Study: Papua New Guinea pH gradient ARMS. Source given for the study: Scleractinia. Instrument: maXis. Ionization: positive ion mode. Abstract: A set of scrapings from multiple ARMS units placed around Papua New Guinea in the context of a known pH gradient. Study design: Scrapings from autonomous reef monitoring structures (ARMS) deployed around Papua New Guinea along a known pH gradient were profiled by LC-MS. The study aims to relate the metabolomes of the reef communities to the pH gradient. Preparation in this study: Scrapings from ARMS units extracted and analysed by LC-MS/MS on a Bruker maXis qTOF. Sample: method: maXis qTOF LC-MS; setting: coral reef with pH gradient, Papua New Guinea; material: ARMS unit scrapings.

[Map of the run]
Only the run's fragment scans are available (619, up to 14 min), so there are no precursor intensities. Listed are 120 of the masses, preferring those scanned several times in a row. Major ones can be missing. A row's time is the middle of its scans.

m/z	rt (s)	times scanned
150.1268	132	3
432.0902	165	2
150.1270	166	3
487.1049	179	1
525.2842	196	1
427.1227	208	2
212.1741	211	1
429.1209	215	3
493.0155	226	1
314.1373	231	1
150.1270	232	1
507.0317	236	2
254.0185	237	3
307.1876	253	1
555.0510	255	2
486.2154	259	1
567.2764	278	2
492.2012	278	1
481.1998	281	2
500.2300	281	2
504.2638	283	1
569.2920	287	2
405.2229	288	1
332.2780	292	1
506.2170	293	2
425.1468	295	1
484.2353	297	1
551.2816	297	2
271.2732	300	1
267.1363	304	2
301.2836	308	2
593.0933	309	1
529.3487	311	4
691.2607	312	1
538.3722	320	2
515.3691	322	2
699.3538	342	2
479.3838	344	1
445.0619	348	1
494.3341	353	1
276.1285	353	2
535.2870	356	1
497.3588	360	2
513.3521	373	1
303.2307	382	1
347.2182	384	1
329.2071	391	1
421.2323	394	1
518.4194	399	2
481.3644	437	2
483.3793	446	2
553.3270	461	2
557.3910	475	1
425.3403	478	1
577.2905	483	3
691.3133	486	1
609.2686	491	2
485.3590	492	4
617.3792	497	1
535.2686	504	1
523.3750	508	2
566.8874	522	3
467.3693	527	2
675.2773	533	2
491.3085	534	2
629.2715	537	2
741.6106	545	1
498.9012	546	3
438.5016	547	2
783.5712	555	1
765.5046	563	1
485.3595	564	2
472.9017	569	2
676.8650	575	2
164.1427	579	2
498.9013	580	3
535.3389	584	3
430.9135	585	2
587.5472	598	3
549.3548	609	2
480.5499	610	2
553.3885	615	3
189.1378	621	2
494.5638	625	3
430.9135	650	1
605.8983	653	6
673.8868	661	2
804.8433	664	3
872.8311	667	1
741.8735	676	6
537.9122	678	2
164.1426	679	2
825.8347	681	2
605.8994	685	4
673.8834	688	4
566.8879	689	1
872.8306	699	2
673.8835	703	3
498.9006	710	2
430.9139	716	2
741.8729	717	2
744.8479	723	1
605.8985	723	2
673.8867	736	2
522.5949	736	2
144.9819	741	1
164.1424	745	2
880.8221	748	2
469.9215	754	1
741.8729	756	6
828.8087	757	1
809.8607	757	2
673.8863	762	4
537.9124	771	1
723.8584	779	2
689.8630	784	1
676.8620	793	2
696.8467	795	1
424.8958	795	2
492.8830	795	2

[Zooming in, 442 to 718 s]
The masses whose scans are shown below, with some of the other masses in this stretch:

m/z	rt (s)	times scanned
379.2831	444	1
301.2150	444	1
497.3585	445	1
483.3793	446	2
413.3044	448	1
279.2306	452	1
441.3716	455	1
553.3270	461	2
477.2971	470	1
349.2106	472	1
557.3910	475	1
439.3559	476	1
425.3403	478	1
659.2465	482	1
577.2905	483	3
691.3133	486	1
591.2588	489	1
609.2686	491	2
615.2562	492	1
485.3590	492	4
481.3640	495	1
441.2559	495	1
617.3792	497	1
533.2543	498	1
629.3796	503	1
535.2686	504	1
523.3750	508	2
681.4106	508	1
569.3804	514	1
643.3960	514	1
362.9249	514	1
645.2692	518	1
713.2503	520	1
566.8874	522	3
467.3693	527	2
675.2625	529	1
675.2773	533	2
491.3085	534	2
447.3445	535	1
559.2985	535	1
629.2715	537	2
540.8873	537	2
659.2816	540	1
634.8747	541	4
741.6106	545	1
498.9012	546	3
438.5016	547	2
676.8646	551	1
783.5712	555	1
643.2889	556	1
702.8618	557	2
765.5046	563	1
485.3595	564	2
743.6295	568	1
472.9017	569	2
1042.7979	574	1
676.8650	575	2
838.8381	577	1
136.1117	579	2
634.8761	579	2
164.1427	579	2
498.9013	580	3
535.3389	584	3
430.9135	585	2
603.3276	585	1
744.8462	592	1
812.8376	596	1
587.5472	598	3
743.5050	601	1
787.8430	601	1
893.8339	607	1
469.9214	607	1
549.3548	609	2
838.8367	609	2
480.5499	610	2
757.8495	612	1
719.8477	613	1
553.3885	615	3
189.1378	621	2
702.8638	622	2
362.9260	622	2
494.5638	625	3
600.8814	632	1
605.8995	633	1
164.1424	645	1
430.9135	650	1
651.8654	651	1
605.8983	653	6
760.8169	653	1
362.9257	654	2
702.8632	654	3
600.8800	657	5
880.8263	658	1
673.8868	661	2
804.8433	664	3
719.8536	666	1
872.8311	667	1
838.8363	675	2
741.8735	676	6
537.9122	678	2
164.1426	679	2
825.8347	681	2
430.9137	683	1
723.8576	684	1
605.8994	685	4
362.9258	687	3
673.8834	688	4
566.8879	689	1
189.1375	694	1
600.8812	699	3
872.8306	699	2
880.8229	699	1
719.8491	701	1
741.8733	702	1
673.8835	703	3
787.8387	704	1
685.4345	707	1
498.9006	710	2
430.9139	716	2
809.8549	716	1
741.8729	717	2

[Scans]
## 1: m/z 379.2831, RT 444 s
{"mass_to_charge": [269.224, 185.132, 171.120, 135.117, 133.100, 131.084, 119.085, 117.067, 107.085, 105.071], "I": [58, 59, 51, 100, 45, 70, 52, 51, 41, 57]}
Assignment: Best ion formula, uncertain: C23H39O4+. (p = 0.87).
Peak assignments: m/z 105.071 C8H9+ | m/z 107.085 C8H11+ | m/z 119.085 C9H11+ | m/z 131.084 C10H11+ | m/z 133.100 C10H13+ | m/z 135.117 C10H15+ | m/z 185.132 C14H17+ | m/z 269.224 C20H29+

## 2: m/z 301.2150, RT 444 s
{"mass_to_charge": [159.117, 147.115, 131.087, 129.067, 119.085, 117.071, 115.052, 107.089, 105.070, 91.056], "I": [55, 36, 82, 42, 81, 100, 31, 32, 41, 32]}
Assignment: Ion formula C20H29O2+; adduct and structure open. Some main peaks are unassigned, so the spectrum may be mixed.

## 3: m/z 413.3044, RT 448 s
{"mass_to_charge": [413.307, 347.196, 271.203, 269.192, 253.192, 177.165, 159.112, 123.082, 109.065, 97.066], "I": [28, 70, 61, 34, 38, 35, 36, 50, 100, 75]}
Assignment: Best ion formula, uncertain: C27H41O3+. Some main peaks are unassigned, so the spectrum may be mixed.

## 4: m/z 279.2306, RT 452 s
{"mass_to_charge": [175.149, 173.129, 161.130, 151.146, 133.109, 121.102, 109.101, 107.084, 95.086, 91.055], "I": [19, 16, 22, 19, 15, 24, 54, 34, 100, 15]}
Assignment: Ion formula C18H31O2+; adduct and structure open. (p = 0.93).
Peak assignments: m/z 91.055 C7H7+ (loss of C11H24O2) | m/z 95.086 C7H11+ (loss of C11H20O2) | m/z 107.084 C8H11+ (loss of C10H20O2) | m/z 109.101 C8H13+ (loss of C10H18O2) | m/z 121.102 C9H13+ (loss of C9H18O2) | m/z 151.146 C11H19+ (loss of C7H12O2) | m/z 175.149 C13H19+ (loss of C5H12O2)

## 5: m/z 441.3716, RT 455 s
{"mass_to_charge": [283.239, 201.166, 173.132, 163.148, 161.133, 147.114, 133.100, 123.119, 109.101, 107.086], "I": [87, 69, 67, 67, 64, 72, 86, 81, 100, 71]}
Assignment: Ion formula C30H49O2+; adduct and structure open. (p = 0.97).
Peak assignments: m/z 107.086 C8H11+ | m/z 109.101 C8H13+ | m/z 133.100 C10H13+ | m/z 161.133 C12H17+ | m/z 163.148 C12H19+ | m/z 173.132 C13H17+ | m/z 283.239 C21H31+ (loss of C9H18O2)

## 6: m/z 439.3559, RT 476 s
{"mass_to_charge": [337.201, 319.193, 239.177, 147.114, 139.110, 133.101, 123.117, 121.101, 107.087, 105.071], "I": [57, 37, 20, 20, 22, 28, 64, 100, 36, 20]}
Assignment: Best ion formula, uncertain: C30H47O2+. (p = 0.69).
Peak assignments: m/z 121.101 C9H13+ | m/z 123.117 C9H15+ | m/z 133.101 C10H13+ | m/z 139.110 C9H15O+ | m/z 239.177 C18H23+

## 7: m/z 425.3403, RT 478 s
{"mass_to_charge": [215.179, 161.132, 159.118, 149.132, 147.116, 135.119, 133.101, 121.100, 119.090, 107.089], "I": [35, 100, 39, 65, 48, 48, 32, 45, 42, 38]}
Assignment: Best ion formula, uncertain: C29H45O2+. Some main peaks are unassigned, so the spectrum may be mixed.

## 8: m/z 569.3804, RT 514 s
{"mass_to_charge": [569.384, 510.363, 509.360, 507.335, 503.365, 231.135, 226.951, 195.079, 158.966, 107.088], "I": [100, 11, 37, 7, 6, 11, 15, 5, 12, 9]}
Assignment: Best ion formula, uncertain: C33H54NaO6+. (p = 0.58).
Peak assignments: m/z 503.365 C29H52NaO5+ (loss of C4H2O) | m/z 569.384 C33H54NaO6+ (precursor)

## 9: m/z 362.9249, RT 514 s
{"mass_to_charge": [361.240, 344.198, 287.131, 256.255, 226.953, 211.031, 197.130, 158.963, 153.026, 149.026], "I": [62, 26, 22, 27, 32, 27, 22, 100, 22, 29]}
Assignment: Likely salt cluster ion. A better scan would help confirm this. (p = 0.94)

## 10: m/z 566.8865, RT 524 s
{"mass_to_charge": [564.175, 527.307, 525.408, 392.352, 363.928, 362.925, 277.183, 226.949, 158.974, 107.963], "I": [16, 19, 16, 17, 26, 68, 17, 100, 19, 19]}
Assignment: Likely salt cluster ion. A better scan would help confirm this. (p = 0.79)

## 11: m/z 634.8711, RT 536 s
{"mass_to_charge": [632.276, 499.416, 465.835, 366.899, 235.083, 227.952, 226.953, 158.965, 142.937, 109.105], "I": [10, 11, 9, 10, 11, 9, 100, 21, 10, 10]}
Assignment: Likely salt cluster ion. A better scan would help confirm this. (p = 0.73)

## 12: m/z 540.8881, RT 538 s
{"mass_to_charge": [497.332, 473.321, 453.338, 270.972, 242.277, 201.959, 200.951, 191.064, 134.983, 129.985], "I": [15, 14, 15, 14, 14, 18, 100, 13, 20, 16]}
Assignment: Likely inorganic or metal-containing ion. A better scan would help confirm this. (p = 0.50)

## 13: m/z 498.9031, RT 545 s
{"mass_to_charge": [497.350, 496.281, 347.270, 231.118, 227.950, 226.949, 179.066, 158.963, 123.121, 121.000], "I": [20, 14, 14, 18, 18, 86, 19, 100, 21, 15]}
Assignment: Likely salt cluster ion. A better scan would help confirm this. (p = 0.76)

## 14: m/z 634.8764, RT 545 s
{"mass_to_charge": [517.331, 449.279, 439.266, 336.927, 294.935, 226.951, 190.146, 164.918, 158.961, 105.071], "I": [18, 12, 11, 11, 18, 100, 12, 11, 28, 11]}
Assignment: Likely salt cluster ion. A better scan would help confirm this. (p = 0.78)

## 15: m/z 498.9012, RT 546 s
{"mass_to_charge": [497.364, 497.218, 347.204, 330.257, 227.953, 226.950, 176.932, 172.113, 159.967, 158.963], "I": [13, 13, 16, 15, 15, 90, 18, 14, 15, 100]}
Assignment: Likely salt cluster ion. A better scan would help confirm this. (p = 0.72)

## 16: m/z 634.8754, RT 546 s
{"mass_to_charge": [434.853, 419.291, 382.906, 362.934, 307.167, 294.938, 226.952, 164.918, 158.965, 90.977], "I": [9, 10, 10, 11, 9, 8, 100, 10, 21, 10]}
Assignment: Likely salt cluster ion. A better scan would help confirm this. (p = 0.78)

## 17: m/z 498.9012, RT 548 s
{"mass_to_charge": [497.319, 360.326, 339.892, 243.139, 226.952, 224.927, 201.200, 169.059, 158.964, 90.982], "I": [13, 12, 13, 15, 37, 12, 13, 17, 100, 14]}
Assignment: Likely salt cluster ion. A better scan would help confirm this. (p = 0.77)

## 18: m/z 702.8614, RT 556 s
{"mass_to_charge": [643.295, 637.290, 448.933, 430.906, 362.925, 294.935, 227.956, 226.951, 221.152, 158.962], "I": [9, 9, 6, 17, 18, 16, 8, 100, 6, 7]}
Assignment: Likely salt cluster ion. A better scan would help confirm this. (p = 0.75)

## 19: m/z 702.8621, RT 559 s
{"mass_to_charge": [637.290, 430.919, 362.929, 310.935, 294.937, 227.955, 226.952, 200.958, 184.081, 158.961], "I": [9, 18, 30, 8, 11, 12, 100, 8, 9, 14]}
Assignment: Likely salt cluster ion. A better scan would help confirm this. (p = 0.78)

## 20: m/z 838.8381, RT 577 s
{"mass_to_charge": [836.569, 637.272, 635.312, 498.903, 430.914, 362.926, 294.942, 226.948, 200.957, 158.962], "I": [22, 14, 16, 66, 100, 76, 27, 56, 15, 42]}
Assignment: Likely salt cluster ion. A better scan would help confirm this. (p = 0.65)

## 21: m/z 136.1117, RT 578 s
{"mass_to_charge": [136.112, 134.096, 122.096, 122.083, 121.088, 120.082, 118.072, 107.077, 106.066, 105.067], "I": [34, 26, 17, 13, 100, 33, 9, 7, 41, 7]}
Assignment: Ion formula C9H14N+; adduct and structure open. (p = 0.98). Likely class: Pyridines and derivatives. A better scan would help confirm this.
Peak assignments: m/z 106.066 C7H8N+ (loss of C2H6) | m/z 120.082 C8H10N+ (loss of CH4) | m/z 122.096 C8H12N+ (loss of CH2) | m/z 136.112 C9H14N+ (precursor)

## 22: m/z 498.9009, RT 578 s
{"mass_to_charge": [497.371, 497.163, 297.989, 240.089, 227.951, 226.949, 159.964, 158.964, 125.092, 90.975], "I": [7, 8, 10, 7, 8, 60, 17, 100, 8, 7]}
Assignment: Likely salt cluster ion. (p = 0.80)

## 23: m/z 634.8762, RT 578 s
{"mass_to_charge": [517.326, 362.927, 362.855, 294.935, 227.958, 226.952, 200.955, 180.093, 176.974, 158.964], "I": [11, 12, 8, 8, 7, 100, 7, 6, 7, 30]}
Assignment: Likely salt cluster ion. A better scan would help confirm this. (p = 0.78)

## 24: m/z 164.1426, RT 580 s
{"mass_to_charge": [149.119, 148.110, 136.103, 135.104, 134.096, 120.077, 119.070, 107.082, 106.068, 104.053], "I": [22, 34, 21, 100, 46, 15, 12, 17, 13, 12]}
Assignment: C11H18N+; most likely C11H17N as [M+H]+. No structure assigned. (p = 0.91). Likely class: Pyridines and derivatives. A better scan would help confirm this.
Peak assignments: m/z 134.096 C9H12N+ (loss of C2H6) | m/z 148.110 C10H14N+ (loss of CH4)

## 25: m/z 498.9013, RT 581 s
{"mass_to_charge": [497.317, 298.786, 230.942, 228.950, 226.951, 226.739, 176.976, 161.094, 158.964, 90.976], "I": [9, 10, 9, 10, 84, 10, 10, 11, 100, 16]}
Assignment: Likely salt cluster ion. A better scan would help confirm this. (p = 0.78)

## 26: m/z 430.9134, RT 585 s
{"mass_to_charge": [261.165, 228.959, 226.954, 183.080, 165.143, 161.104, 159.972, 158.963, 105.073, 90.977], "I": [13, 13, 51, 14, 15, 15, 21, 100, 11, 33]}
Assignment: Likely salt cluster ion. A better scan would help confirm this. (p = 0.75)

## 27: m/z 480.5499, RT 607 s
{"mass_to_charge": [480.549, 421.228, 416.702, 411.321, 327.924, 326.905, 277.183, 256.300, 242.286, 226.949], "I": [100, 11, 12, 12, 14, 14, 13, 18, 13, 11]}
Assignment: Best ion formula, uncertain: C33H70N+.

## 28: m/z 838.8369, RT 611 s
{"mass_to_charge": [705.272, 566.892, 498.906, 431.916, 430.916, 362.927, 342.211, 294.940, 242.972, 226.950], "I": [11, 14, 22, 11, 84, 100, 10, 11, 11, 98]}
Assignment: Likely salt cluster ion. A better scan would help confirm this. (p = 0.91)

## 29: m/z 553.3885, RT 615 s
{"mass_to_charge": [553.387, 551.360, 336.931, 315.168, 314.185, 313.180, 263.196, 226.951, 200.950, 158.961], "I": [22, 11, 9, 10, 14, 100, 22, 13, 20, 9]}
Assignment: Tentatively vitamin e succinate, Cc1c(C)c2c(c(C)c1OC(=O)CCC(=O)O)CCC(C)(CCCC(C)CCCC(C)CCCC(C)C)O2 or a related isomer (C33H54O5, [M+Na]+). A better scan would help confirm this. (p = 0.53).
Peak assignments: m/z 263.196 C15H28NaO2+ | m/z 553.387 C33H54NaO5+ (precursor)

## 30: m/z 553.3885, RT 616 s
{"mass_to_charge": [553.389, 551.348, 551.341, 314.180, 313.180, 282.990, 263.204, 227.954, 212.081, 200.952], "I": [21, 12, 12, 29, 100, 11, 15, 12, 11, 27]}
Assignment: Best ion formula, uncertain: C33H54NaO5+. A better scan would help confirm this. Some main peaks are unassigned, so the spectrum may be mixed.

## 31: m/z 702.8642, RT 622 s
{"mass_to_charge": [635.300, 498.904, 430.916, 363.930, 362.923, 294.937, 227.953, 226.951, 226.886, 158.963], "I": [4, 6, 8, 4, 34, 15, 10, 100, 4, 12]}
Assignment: Likely salt cluster ion. A better scan would help confirm this. (p = 0.67)

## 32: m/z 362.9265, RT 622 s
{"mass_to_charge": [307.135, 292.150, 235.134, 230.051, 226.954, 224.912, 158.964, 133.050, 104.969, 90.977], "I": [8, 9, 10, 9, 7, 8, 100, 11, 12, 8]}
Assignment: Likely salt cluster ion. A better scan would help confirm this. (p = 0.74)

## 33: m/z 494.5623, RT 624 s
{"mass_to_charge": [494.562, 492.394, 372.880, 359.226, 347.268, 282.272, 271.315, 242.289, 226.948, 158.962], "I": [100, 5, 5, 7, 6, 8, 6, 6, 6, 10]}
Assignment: Best ion formula, uncertain: C34H72N+. A better scan would help confirm this.

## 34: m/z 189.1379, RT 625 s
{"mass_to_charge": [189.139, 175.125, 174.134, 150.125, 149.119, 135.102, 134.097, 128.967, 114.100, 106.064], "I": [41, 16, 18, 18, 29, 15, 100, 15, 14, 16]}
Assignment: C12H17N2+; most likely C12H16N2 as [M+H]+. No structure assigned.

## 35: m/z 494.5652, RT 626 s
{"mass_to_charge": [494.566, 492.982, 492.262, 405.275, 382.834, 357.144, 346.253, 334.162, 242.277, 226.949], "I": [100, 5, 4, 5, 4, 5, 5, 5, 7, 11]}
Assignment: Best ion formula, uncertain: C34H72N+. A better scan would help confirm this.

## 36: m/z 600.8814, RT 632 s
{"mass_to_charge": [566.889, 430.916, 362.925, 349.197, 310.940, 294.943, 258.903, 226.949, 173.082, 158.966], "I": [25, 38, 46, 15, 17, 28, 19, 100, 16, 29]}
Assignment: Likely inorganic or metal-containing ion. A better scan would help confirm this. (p = 0.78)

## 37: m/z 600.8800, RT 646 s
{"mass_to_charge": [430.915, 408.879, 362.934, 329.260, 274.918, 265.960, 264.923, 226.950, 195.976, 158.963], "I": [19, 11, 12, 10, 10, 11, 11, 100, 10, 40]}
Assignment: Likely inorganic or metal-containing ion. A better scan would help confirm this. (p = 0.78)

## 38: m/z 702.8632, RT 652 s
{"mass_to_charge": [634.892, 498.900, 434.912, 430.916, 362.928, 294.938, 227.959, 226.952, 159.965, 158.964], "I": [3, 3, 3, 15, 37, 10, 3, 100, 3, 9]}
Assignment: Likely salt cluster ion. A better scan would help confirm this. (p = 0.72)

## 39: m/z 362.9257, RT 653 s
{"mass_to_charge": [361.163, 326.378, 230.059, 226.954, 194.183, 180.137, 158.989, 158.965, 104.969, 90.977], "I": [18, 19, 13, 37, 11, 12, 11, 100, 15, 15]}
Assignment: Likely salt cluster ion. A better scan would help confirm this. (p = 0.60)

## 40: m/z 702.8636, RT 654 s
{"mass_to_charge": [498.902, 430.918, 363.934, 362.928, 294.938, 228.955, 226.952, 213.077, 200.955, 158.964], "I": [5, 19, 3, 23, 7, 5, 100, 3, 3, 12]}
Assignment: Likely salt cluster ion. A better scan would help confirm this. (p = 0.59)

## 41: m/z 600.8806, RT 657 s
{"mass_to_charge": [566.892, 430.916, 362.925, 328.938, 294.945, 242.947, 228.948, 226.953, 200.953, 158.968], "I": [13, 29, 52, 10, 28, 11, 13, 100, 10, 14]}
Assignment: Likely inorganic or metal-containing ion. A better scan would help confirm this. (p = 0.78)

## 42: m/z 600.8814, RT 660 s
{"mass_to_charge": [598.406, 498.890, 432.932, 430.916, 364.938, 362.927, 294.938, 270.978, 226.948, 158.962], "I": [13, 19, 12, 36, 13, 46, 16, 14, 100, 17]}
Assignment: Likely inorganic or metal-containing ion. A better scan would help confirm this. (p = 0.78)

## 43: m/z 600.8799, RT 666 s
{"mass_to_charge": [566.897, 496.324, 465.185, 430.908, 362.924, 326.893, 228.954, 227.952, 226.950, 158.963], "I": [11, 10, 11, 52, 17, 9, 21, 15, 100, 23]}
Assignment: Likely inorganic or metal-containing ion. A better scan would help confirm this. (p = 0.78)

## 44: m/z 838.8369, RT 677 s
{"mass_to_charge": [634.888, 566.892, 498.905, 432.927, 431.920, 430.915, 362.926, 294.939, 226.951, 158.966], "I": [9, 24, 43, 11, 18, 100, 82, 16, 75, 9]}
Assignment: Likely salt cluster ion. (p = 0.71)

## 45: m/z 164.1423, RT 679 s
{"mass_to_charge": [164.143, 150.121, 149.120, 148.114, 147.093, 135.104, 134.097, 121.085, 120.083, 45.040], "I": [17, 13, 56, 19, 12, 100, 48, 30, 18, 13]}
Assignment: C11H18N+; most likely C11H17N as [M+H]+. No structure assigned. A better scan would help confirm this. (p = 0.78).
Peak assignments: m/z 134.097 C9H12N+ (loss of C2H6) | m/z 164.143 C11H18N+ (precursor)

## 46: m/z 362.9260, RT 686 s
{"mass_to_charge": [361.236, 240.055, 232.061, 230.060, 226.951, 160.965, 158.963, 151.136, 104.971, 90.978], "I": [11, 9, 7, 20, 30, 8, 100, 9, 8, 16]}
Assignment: Likely salt cluster ion. (p = 0.80)

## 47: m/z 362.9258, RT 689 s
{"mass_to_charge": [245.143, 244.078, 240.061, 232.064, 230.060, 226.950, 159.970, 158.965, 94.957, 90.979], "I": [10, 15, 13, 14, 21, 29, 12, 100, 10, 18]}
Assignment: Likely salt cluster ion. (p = 0.80)

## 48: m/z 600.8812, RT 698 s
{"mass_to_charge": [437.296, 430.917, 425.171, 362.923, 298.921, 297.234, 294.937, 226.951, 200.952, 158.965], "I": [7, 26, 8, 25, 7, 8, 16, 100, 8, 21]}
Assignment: Likely inorganic or metal-containing ion. A better scan would help confirm this. (p = 0.78)

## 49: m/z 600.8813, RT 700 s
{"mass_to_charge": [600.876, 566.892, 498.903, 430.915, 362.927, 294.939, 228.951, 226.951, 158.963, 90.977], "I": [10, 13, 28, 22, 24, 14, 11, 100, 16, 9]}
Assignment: Likely inorganic or metal-containing ion. A better scan would help confirm this. (p = 0.78)

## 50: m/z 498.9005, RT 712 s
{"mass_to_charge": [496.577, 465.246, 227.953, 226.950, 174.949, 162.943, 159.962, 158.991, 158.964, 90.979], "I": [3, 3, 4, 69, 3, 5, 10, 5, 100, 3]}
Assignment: Likely salt cluster ion. (p = 0.80)

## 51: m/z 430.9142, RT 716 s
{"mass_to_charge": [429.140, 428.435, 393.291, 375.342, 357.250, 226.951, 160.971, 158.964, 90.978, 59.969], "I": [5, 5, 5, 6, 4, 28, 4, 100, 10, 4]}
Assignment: Likely salt cluster ion. (p = 0.80)

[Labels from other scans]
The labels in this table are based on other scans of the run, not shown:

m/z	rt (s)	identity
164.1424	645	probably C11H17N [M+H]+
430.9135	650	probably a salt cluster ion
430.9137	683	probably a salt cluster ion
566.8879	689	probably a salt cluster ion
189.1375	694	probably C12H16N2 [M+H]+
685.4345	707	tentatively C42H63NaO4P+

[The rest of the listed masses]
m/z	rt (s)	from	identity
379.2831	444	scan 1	tentatively C23H39O4+
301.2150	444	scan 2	probably C20H29O2+ (the spectrum may be mixed)
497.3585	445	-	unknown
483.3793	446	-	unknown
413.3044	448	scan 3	tentatively C27H41O3+ (the spectrum may be mixed)
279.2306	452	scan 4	C18H31O2+
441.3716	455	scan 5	C30H49O2+
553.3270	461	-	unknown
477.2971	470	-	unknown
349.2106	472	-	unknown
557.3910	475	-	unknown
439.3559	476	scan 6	tentatively C30H47O2+
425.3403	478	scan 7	tentatively C29H45O2+ (the spectrum may be mixed)
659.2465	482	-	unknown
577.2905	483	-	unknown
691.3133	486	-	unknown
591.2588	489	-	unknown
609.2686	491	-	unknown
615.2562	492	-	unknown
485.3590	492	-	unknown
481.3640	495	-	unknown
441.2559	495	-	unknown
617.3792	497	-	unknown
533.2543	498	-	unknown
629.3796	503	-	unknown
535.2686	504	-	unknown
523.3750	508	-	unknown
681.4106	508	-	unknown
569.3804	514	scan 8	tentatively C33H54NaO6+
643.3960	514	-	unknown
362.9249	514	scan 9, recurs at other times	probably a salt cluster ion (perhaps background, or a peak's tail)
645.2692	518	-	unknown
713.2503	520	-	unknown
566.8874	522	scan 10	probably a salt cluster ion
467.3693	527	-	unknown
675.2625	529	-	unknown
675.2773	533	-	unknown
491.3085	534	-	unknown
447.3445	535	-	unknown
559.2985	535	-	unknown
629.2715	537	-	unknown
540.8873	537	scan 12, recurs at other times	probably an inorganic or metal-containing ion (perhaps background, or a peak's tail)
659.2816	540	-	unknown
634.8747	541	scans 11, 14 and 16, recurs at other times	probably a salt cluster ion (perhaps background, or a peak's tail)
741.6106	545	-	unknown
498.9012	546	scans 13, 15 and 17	probably a salt cluster ion
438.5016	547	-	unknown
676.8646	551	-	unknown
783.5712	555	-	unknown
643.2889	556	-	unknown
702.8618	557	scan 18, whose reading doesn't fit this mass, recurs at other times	unknown (perhaps background, or a peak's tail)
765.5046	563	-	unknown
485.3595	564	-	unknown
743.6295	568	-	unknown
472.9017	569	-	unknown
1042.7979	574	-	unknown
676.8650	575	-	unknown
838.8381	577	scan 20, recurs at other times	probably a salt cluster ion (perhaps background, or a peak's tail)
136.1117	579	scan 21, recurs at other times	probably C9H14N+ (perhaps background, or a peak's tail)
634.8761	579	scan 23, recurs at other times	probably a salt cluster ion (perhaps background, or a peak's tail)
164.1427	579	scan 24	probably C11H17N [M+H]+
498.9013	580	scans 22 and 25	probably a salt cluster ion
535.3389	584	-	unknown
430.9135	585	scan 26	probably a salt cluster ion
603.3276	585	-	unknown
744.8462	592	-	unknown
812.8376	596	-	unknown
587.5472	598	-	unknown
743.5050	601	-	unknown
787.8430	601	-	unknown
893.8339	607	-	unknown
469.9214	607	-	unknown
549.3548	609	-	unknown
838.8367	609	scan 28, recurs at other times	probably a salt cluster ion (perhaps background, or a peak's tail)
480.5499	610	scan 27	tentatively C33H70N+
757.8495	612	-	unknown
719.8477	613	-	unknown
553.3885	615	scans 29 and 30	tentatively vitamin e succinate or an isomer, C33H54O5 [M+Na]+
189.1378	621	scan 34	probably C12H16N2 [M+H]+
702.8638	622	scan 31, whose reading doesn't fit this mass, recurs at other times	unknown (perhaps background, or a peak's tail)
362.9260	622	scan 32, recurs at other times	probably a salt cluster ion (perhaps background, or a peak's tail)
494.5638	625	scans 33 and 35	tentatively C34H72N+
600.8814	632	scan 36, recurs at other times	probably an inorganic or metal-containing ion (perhaps background, or a peak's tail)
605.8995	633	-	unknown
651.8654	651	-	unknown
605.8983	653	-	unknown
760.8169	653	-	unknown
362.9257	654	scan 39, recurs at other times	probably a salt cluster ion (perhaps background, or a peak's tail)
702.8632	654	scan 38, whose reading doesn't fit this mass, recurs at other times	unknown (perhaps background, or a peak's tail)
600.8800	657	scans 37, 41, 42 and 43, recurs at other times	probably an inorganic or metal-containing ion (perhaps background, or a peak's tail)
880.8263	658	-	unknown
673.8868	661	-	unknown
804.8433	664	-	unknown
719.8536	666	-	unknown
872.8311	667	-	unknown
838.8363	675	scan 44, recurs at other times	probably a salt cluster ion (perhaps background, or a peak's tail)
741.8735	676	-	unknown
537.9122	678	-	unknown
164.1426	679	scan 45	probably C11H17N [M+H]+
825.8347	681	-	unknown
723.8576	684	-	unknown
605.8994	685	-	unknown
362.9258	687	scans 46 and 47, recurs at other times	probably a salt cluster ion (perhaps background, or a peak's tail)
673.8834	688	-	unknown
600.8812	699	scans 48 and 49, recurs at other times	probably an inorganic or metal-containing ion (perhaps background, or a peak's tail)
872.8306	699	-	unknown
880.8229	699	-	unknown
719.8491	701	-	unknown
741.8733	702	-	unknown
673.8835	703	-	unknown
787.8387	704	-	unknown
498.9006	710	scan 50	probably a salt cluster ion
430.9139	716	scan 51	probably a salt cluster ion
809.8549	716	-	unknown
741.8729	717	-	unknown